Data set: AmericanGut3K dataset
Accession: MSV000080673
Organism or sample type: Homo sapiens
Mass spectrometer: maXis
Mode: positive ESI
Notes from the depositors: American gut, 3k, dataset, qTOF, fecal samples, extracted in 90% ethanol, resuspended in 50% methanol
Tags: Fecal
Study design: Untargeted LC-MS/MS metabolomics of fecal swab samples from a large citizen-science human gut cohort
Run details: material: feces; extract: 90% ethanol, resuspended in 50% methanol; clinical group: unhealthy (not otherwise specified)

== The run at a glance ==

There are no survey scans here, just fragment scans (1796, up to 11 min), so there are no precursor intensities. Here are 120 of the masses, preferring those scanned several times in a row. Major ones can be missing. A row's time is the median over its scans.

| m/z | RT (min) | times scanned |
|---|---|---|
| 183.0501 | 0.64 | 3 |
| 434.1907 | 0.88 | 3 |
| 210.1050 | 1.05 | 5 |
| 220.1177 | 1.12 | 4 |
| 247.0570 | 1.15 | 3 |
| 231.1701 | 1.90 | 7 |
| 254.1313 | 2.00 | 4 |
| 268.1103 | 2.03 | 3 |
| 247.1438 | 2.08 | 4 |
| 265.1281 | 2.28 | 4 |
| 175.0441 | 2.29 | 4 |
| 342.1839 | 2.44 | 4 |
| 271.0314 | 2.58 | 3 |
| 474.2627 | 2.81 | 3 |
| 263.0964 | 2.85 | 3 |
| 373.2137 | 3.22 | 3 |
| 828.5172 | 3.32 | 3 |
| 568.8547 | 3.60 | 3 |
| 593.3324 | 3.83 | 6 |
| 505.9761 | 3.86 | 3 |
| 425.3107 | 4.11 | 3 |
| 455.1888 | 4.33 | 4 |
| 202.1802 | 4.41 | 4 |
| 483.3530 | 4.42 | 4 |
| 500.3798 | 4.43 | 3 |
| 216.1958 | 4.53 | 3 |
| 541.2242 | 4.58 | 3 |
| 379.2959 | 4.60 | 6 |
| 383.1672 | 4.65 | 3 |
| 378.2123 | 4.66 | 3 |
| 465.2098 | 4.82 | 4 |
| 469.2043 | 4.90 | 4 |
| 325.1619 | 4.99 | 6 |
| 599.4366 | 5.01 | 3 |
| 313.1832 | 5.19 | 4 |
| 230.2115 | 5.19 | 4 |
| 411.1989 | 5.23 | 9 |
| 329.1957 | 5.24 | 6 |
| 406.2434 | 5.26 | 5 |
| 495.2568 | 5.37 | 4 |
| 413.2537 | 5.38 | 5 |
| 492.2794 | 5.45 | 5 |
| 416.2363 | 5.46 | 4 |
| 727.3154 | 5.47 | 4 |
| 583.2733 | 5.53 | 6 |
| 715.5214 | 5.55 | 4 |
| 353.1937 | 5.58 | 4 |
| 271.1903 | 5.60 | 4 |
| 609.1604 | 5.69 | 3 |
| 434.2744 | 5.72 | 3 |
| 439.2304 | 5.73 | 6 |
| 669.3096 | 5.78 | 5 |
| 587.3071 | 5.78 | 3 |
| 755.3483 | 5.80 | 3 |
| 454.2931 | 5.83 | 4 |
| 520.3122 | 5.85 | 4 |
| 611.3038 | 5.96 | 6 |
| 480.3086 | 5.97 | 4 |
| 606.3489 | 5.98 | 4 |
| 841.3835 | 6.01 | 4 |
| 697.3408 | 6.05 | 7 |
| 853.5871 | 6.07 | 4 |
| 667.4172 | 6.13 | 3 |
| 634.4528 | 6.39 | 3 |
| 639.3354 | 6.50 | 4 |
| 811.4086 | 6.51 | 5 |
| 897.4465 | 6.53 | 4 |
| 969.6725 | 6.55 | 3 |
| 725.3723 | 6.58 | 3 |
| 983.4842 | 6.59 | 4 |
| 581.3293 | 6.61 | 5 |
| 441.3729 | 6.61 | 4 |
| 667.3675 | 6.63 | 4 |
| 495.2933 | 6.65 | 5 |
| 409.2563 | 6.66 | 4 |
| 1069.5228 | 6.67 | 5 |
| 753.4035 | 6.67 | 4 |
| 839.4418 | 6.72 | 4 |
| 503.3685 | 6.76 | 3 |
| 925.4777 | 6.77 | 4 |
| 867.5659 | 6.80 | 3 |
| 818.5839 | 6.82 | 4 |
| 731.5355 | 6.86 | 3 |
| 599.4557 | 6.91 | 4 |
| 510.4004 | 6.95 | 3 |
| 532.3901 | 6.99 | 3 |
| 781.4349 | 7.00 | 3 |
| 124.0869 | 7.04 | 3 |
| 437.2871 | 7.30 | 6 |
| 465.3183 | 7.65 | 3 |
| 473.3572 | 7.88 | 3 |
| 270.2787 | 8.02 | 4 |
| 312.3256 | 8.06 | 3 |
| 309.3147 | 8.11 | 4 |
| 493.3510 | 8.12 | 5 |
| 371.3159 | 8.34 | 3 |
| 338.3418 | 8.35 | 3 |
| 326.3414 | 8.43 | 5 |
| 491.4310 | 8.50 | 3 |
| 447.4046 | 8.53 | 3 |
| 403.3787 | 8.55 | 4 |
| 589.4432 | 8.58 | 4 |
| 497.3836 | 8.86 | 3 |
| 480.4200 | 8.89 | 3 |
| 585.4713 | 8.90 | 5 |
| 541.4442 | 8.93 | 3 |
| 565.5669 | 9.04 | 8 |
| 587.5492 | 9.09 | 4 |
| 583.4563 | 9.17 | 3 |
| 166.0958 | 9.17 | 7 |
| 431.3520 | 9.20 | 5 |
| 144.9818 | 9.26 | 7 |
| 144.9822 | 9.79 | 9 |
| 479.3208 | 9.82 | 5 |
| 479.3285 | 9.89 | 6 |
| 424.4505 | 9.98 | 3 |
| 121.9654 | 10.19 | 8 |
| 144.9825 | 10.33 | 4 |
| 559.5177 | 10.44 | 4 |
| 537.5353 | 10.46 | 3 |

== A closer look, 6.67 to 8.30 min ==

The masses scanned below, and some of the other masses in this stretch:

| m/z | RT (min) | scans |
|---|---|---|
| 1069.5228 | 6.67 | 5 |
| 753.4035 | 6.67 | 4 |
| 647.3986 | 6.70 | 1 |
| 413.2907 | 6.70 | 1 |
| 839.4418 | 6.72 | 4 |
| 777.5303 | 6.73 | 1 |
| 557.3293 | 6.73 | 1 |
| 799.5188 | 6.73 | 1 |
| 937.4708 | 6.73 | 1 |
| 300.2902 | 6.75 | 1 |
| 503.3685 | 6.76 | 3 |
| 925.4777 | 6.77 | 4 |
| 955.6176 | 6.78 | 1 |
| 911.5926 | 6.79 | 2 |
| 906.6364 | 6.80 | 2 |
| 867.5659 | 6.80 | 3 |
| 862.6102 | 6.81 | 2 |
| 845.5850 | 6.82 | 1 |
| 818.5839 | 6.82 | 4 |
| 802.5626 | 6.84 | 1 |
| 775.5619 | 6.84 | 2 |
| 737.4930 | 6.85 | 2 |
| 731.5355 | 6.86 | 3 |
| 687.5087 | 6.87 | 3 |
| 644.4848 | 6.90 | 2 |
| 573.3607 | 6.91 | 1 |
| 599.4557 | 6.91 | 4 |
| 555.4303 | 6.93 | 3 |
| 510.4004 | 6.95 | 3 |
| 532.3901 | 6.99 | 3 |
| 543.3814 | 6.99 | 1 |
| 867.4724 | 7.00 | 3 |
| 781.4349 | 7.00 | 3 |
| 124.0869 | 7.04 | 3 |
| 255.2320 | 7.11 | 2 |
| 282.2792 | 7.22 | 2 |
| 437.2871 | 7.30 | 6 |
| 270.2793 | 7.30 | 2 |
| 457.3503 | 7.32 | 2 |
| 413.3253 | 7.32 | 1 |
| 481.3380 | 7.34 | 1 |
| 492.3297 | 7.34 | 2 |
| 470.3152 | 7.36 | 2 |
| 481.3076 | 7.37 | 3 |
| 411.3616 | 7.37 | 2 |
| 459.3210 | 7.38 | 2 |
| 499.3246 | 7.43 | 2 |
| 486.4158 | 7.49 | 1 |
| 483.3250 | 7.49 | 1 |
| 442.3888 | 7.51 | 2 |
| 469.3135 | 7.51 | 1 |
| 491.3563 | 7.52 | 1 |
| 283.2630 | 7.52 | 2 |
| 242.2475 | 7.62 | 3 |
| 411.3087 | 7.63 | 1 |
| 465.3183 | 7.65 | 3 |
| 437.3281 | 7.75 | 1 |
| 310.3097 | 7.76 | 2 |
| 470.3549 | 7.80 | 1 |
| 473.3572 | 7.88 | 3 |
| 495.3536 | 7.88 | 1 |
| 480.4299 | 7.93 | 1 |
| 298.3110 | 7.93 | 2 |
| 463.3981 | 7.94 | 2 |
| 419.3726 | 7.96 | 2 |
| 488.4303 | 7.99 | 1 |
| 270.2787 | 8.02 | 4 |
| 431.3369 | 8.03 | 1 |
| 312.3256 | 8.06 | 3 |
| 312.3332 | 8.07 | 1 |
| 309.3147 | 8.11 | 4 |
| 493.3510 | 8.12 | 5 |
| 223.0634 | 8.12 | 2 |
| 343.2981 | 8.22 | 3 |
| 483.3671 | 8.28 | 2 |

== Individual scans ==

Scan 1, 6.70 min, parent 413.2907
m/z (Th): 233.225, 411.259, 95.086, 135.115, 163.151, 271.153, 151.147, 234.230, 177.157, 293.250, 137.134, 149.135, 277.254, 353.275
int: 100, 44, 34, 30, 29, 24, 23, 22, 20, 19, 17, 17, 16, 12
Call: Tentative composition C23H41O6+. Some main peaks are unassigned, so the spectrum may be mixed.

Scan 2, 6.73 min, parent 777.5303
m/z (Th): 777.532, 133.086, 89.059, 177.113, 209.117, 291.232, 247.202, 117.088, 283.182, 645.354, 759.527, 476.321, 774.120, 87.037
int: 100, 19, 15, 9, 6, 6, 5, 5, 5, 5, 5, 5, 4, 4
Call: By mass alone: 89.059 C4H9O2+. No formula scored well. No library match.

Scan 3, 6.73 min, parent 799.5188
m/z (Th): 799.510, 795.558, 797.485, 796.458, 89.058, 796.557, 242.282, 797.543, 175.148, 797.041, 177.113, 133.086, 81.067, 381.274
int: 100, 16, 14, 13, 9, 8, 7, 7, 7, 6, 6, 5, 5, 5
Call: No formula scored well. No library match.

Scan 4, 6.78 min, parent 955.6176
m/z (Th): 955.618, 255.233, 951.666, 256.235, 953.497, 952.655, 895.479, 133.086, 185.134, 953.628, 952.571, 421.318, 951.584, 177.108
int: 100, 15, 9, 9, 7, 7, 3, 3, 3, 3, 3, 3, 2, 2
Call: Ion formula C46H92NaO18+; adduct and structure open. Another ion of the same compound would help confirm this.

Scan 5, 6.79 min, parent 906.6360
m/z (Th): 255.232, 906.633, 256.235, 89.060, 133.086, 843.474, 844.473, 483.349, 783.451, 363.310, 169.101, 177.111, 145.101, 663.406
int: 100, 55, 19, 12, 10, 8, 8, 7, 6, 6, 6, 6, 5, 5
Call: Likely CCCCCCCCCCCCCC(=O)OCCOCCOCCOCCOCCOCCOCCOCCOCCOCCOCCOCCOCCOCCOCCO or a close isomer (C44H88O17, [M+NH4]+). Estimated probability 0.72. Class: Fatty Acyls. This scan alone may not settle the call.
Peaks:
  m/z 89.060 C4H9O2+
  m/z 145.101 C11H13+
  m/z 169.101 C13H13+
  m/z 255.232 C16H31O2+
  m/z 363.310 C20H43O5+
  m/z 906.633 C44H92NO17+ precursor

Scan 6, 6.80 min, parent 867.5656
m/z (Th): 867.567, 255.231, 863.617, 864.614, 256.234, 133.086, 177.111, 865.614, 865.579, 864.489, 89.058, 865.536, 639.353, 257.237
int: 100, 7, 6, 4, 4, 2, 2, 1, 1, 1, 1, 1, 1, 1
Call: Tentative composition C42H84NaO16+. Another ion of the same compound would help confirm this.

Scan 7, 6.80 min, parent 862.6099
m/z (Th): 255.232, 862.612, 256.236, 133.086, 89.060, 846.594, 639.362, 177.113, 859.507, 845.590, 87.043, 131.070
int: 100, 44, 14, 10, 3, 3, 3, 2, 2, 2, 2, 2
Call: Likely CCCCCCCCCCCCCC(=O)OCCOCCOCCOCCOCCOCCOCCOCCOCCOCCOCCOCCOCCOCCO or a close isomer (C42H84O16, [M+NH4]+). Estimated probability 0.78. Class: Fatty Acyls.
Peaks:
  m/z 255.232 C16H31O2+
  m/z 862.612 C42H88NO16+ precursor

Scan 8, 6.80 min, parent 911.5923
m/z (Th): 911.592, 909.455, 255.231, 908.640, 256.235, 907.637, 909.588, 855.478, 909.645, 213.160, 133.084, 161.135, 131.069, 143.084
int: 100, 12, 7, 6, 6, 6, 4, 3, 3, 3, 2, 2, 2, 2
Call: Appears at about the same time as scan 5, and together they fit one molecule, C44H88O17, as [M+NH4]+ there and [M+Na]+ here. Going by this scan only: Tentative composition C62H80NaO4+. Another ion of the same compound would help confirm this.

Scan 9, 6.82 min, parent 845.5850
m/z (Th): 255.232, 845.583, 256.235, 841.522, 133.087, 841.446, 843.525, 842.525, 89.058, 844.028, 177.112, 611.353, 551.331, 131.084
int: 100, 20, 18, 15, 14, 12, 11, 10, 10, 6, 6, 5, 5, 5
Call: Elutes with scan 7, and together they fit one molecule, C42H84O16, as [M+NH4]+ there and [M+H]+ here. [M+H]+ of C42H84O16; a weak lead is CCCCCCCCCCCCCC(=O)OCCOCCOCCOCCOCCOCCOCCOCCOCCOCCOCCOCCOCCOCCO or something close to it. This scan alone may not settle the call. Estimated probability 0.56.
Peaks:
  m/z 255.232 C16H31O2+
  m/z 845.583 C42H85O16+ precursor

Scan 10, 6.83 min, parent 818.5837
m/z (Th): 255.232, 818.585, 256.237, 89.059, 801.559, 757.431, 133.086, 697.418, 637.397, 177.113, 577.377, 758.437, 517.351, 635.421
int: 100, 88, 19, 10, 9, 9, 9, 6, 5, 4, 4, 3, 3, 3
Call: [M+NH4]+ of C40H80O15; a weak lead is CCCCCCCCCCCCCC(=O)OCCOCCOCCOCCOCCOCCOCCOCCOCCOCCOCCOCCOCCO or something close to it. This scan alone may not settle the call. Estimated probability 0.64.
Peaks:
  m/z 89.059 C4H9O2+
  m/z 255.232 C16H31O2+
  m/z 801.559 C40H81O15+ loss of NH3
  m/z 818.585 C40H84NO15+ precursor

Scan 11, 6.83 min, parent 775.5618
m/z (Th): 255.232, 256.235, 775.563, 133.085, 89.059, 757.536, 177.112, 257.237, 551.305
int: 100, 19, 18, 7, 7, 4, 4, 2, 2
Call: Tentative composition C39H81O14+. The selected precursor is its M+2 isotope peak. Estimated probability 0.67.

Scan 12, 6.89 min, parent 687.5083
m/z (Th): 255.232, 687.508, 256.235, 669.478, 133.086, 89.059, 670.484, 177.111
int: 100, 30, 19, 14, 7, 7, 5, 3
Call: Tentative composition C35H73O12+. Estimated probability 0.73. Class: Organooxygen compounds. The selected precursor is its M+2 isotope peak.

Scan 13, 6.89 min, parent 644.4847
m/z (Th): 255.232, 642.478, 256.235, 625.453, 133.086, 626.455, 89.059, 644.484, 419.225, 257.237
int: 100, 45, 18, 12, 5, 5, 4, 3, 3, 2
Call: Tentative composition C34H71KNO7+. Another ion of the same compound would help confirm this. Estimated probability 0.74.
Peaks:
  m/z 255.232 C16H31O2+

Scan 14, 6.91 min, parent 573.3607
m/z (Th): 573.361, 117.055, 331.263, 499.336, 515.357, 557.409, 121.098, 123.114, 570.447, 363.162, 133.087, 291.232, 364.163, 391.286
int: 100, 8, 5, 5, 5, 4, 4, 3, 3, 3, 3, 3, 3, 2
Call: Ion formula C28H54NaO10+; adduct and structure open. This scan alone may not settle the call.

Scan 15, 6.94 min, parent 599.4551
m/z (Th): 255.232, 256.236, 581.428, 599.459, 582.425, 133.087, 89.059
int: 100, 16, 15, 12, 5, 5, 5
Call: Tentative formulas, best first: C35H59N4O4+ 0.17. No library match.

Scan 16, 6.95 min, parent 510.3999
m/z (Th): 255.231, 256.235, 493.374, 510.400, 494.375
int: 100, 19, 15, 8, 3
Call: [M+NH4]+ of C26H52O8; a weak lead is CCCCCCCCCCCCCC(=O)OCCOCCOCCOCCOCCOCCO or something close to it. Estimated probability 0.60. Class: Fatty Acyls.
Peaks:
  m/z 255.231 C16H31O2+
  m/z 493.374 C26H53O8+ loss of NH3
  m/z 510.400 C26H56NO8+ precursor

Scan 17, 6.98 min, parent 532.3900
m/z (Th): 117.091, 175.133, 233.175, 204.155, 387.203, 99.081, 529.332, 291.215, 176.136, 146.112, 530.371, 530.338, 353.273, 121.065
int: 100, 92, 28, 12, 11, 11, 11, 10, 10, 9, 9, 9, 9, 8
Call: By mass alone: 121.065 C8H9O+, 117.091 C6H13O2+, 99.081 C6H11O+. No formula scored well. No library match.

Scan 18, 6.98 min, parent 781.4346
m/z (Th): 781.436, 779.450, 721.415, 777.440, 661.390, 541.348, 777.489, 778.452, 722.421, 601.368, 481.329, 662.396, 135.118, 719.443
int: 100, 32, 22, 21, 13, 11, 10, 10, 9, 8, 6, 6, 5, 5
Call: Tentative composition C39H66NaO14+. This scan alone may not settle the call.

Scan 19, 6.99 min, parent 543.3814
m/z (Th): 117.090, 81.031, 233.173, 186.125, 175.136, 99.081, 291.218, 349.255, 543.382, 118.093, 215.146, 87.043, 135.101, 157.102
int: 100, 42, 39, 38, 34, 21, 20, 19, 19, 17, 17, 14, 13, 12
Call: By mass alone: 135.101 C6H15O3+, 99.081 C6H11O+. No formula scored well. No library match.

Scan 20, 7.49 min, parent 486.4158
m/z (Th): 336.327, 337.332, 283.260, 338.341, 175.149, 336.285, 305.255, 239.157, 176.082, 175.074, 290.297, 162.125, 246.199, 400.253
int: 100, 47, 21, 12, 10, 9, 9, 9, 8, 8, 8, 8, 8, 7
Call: Tentative formulas, best first: C28H56NO5+ 0.61. Assuming C28H56NO5+: fragment formulas: 338.341 C22H44NO+, 336.327 C22H42NO+, 175.149 C13H19+, 175.074 C11H11O2+. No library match.

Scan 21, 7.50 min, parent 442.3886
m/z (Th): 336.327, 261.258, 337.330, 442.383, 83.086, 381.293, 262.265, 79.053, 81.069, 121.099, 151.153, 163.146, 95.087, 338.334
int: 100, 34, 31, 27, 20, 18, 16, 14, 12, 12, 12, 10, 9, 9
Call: Tentative composition C26H52NO4+. Estimated probability 0.60.
Peaks:
  m/z 81.069 C6H9+
  m/z 83.086 C6H11+
  m/z 336.327 C22H42NO+ loss of C4H10O3

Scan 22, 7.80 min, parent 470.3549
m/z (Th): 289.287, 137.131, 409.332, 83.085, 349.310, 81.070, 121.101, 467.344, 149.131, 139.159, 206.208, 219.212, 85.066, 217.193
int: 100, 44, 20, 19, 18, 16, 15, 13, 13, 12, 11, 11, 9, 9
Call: By mass alone: 149.131 C11H17+, 121.101 C9H13+, 85.066 C5H9O+, 83.085 C6H11+, 81.070 C6H9+. No formula scored well. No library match.

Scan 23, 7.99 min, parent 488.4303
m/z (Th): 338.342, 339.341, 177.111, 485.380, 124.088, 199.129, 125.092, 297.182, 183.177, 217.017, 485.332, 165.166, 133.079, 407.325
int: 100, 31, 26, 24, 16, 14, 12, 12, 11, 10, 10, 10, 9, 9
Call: Tentative composition C28H58NO5+. Estimated probability 0.73.
Peaks:
  m/z 338.342 C22H44NO+ loss of C6H14O4

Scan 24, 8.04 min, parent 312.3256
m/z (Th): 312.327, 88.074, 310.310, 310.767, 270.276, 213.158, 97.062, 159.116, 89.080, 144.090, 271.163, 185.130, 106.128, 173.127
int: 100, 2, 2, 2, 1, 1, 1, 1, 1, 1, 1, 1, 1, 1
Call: Tentative composition C20H42NO+.

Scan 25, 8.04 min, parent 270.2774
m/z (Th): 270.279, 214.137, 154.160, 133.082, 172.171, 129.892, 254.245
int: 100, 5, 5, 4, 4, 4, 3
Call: Tentative composition C17H36NO+. This scan alone may not settle the call.

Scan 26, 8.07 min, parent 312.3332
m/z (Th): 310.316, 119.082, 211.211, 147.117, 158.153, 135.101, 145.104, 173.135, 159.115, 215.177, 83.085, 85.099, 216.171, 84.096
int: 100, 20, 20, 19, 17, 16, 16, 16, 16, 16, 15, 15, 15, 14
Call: By mass alone: 83.085 C6H11+. No formula scored well. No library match.

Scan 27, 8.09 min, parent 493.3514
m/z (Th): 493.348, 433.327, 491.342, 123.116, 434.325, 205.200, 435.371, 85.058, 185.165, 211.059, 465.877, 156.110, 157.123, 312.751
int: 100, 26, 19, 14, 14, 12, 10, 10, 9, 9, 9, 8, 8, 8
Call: Tentative composition C27H50NaO6+. This scan alone may not settle the call.

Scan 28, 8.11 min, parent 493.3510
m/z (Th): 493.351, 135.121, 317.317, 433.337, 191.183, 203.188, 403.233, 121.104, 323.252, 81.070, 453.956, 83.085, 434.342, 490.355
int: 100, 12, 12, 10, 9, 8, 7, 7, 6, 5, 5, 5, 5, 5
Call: Tentative composition C27H50NaO6+. This scan alone may not settle the call.

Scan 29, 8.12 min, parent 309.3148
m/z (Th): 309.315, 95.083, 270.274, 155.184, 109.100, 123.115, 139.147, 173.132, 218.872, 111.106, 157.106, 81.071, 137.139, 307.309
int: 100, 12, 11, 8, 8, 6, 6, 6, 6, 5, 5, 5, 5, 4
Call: Tentative composition C21H41O+. This scan alone may not settle the call.

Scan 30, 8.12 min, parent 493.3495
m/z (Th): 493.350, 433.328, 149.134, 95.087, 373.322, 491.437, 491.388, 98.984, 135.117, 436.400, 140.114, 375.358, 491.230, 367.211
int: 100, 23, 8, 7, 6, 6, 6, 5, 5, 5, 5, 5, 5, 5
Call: Tentative composition C27H50NaO6+.

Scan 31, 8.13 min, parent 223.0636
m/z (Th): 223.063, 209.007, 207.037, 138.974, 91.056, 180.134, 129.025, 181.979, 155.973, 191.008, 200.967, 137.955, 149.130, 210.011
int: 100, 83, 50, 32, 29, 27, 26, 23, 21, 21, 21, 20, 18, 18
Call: Tentative composition C9H19S3+. This scan alone may not settle the call. Some main peaks are unassigned, so the spectrum may be mixed.

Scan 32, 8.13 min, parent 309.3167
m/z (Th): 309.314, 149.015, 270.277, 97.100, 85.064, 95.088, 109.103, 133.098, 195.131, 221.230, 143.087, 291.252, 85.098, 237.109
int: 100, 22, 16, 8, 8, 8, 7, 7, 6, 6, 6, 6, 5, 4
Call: Tentative composition C21H41O+. This scan alone may not settle the call.

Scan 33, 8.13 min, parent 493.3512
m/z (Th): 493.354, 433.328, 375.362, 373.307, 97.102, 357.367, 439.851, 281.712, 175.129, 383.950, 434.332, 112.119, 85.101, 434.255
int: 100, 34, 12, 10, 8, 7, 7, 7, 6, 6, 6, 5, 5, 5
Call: Mass differences fit C2H4O2 to 433.328. By mass alone: 85.101 C6H13+. No formula scored well. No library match.

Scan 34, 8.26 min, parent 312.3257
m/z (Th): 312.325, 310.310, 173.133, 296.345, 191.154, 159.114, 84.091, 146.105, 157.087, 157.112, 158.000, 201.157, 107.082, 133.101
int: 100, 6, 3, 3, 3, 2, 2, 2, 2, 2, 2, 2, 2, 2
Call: Tentative composition C20H42NO+.

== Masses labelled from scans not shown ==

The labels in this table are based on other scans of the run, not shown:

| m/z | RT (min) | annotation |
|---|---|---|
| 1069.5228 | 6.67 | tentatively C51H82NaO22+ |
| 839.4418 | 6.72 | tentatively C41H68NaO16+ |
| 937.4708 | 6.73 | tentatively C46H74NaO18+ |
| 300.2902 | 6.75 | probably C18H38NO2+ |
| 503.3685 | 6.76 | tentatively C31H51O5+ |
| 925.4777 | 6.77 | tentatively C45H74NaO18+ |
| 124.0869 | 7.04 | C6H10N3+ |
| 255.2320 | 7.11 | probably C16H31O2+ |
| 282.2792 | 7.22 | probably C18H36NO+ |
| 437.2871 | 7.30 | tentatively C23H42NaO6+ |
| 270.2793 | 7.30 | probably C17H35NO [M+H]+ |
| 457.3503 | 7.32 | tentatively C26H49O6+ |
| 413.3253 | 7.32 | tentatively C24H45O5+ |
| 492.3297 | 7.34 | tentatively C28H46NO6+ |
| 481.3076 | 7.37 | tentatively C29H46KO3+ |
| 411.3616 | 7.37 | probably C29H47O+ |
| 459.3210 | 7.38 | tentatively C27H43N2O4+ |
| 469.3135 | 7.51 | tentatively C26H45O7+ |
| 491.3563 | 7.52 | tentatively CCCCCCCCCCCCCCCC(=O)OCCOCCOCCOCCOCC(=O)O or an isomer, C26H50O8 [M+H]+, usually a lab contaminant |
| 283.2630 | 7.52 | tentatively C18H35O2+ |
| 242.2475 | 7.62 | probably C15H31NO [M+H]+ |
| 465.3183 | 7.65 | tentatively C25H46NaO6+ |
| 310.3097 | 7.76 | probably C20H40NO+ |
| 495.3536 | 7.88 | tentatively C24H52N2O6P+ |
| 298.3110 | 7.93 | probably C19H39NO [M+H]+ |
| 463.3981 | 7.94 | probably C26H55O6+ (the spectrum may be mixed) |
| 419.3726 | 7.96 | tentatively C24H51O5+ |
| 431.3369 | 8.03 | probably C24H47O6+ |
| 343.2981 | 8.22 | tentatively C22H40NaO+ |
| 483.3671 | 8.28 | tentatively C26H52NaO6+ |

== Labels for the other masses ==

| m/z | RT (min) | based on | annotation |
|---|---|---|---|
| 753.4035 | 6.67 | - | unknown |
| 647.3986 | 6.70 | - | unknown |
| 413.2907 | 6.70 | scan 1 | tentatively C23H41O6+ (the spectrum may be mixed) |
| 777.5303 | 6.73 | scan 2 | unknown |
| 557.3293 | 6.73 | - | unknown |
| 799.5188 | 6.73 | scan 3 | unknown |
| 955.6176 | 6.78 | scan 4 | probably C46H92NaO18+ |
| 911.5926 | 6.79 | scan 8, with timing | tentatively C62H80NaO4+, though it may just be [M+Na]+ of the molecule that gives 906.6364 (C44H88O17), usually a lab contaminant |
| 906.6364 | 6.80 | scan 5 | likely CCCCCCCCCCCCCC(=O)OCCOCCOCCOCCOCCOCCOCCOCCOCCOCCOCCOCCOCCOCCOCCO or an isomer, C44H88O17 [M+NH4]+, usually a lab contaminant |
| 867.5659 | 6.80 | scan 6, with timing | probably [M+Na]+ of the molecule that gives 862.6102 (C42H84O16), usually a lab contaminant |
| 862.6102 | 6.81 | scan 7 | likely CCCCCCCCCCCCCC(=O)OCCOCCOCCOCCOCCOCCOCCOCCOCCOCCOCCOCCOCCOCCO or an isomer, C42H84O16 [M+NH4]+, usually a lab contaminant |
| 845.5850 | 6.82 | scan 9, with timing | probably [M+H]+ of the molecule that gives 862.6102 (C42H84O16), usually a lab contaminant |
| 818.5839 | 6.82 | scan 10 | tentatively CCCCCCCCCCCCCC(=O)OCCOCCOCCOCCOCCOCCOCCOCCOCCOCCOCCOCCOCCO or an isomer, C40H80O15 [M+NH4]+, usually a lab contaminant |
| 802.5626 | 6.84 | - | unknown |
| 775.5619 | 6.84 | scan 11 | perhaps an isotope peak of C39H81O14+ |
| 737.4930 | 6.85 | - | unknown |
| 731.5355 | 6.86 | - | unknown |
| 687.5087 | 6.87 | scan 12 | perhaps an isotope peak of C35H73O12+ |
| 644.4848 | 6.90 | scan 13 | tentatively C34H71KNO7+ |
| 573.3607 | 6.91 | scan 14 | probably C28H54NaO10+ |
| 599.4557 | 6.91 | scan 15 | unknown |
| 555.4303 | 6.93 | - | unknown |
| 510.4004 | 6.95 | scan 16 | tentatively CCCCCCCCCCCCCC(=O)OCCOCCOCCOCCOCCOCCO or an isomer, C26H52O8 [M+NH4]+, usually a lab contaminant |
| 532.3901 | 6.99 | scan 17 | unknown |
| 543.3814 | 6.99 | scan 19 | unknown |
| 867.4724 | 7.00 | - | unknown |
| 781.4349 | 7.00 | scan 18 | tentatively C39H66NaO14+ |
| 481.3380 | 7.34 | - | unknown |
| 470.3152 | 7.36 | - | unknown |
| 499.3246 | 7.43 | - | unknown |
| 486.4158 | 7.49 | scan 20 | unknown |
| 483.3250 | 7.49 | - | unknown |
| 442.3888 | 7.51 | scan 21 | tentatively C26H52NO4+ |
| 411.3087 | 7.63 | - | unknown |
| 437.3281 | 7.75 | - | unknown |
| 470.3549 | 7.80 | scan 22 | unknown |
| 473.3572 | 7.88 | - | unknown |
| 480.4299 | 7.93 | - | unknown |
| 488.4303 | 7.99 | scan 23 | tentatively C28H58NO5+ |
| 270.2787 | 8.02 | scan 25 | tentatively C17H36NO+ |
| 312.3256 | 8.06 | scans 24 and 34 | tentatively C20H42NO+ |
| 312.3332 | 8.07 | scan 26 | unknown |
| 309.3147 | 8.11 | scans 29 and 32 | tentatively C21H41O+ |
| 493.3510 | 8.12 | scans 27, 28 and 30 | tentatively C27H50NaO6+ |
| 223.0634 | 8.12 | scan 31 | tentatively C9H19S3+ (the spectrum may be mixed) |

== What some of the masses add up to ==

- At 6.81 min, 3 masses probably come from one molecule, likely CCCCCCCCCCCCCC(=O)OCCOCCOCCOCCOCCOCCOCCOCCOCCOCCOCCOCCOCCOCCO or an isomer (C42H84O16), usually a lab contaminant: 862.6102 [M+NH4]+, 845.5850 [M+H]+ and 867.5659 [M+Na]+.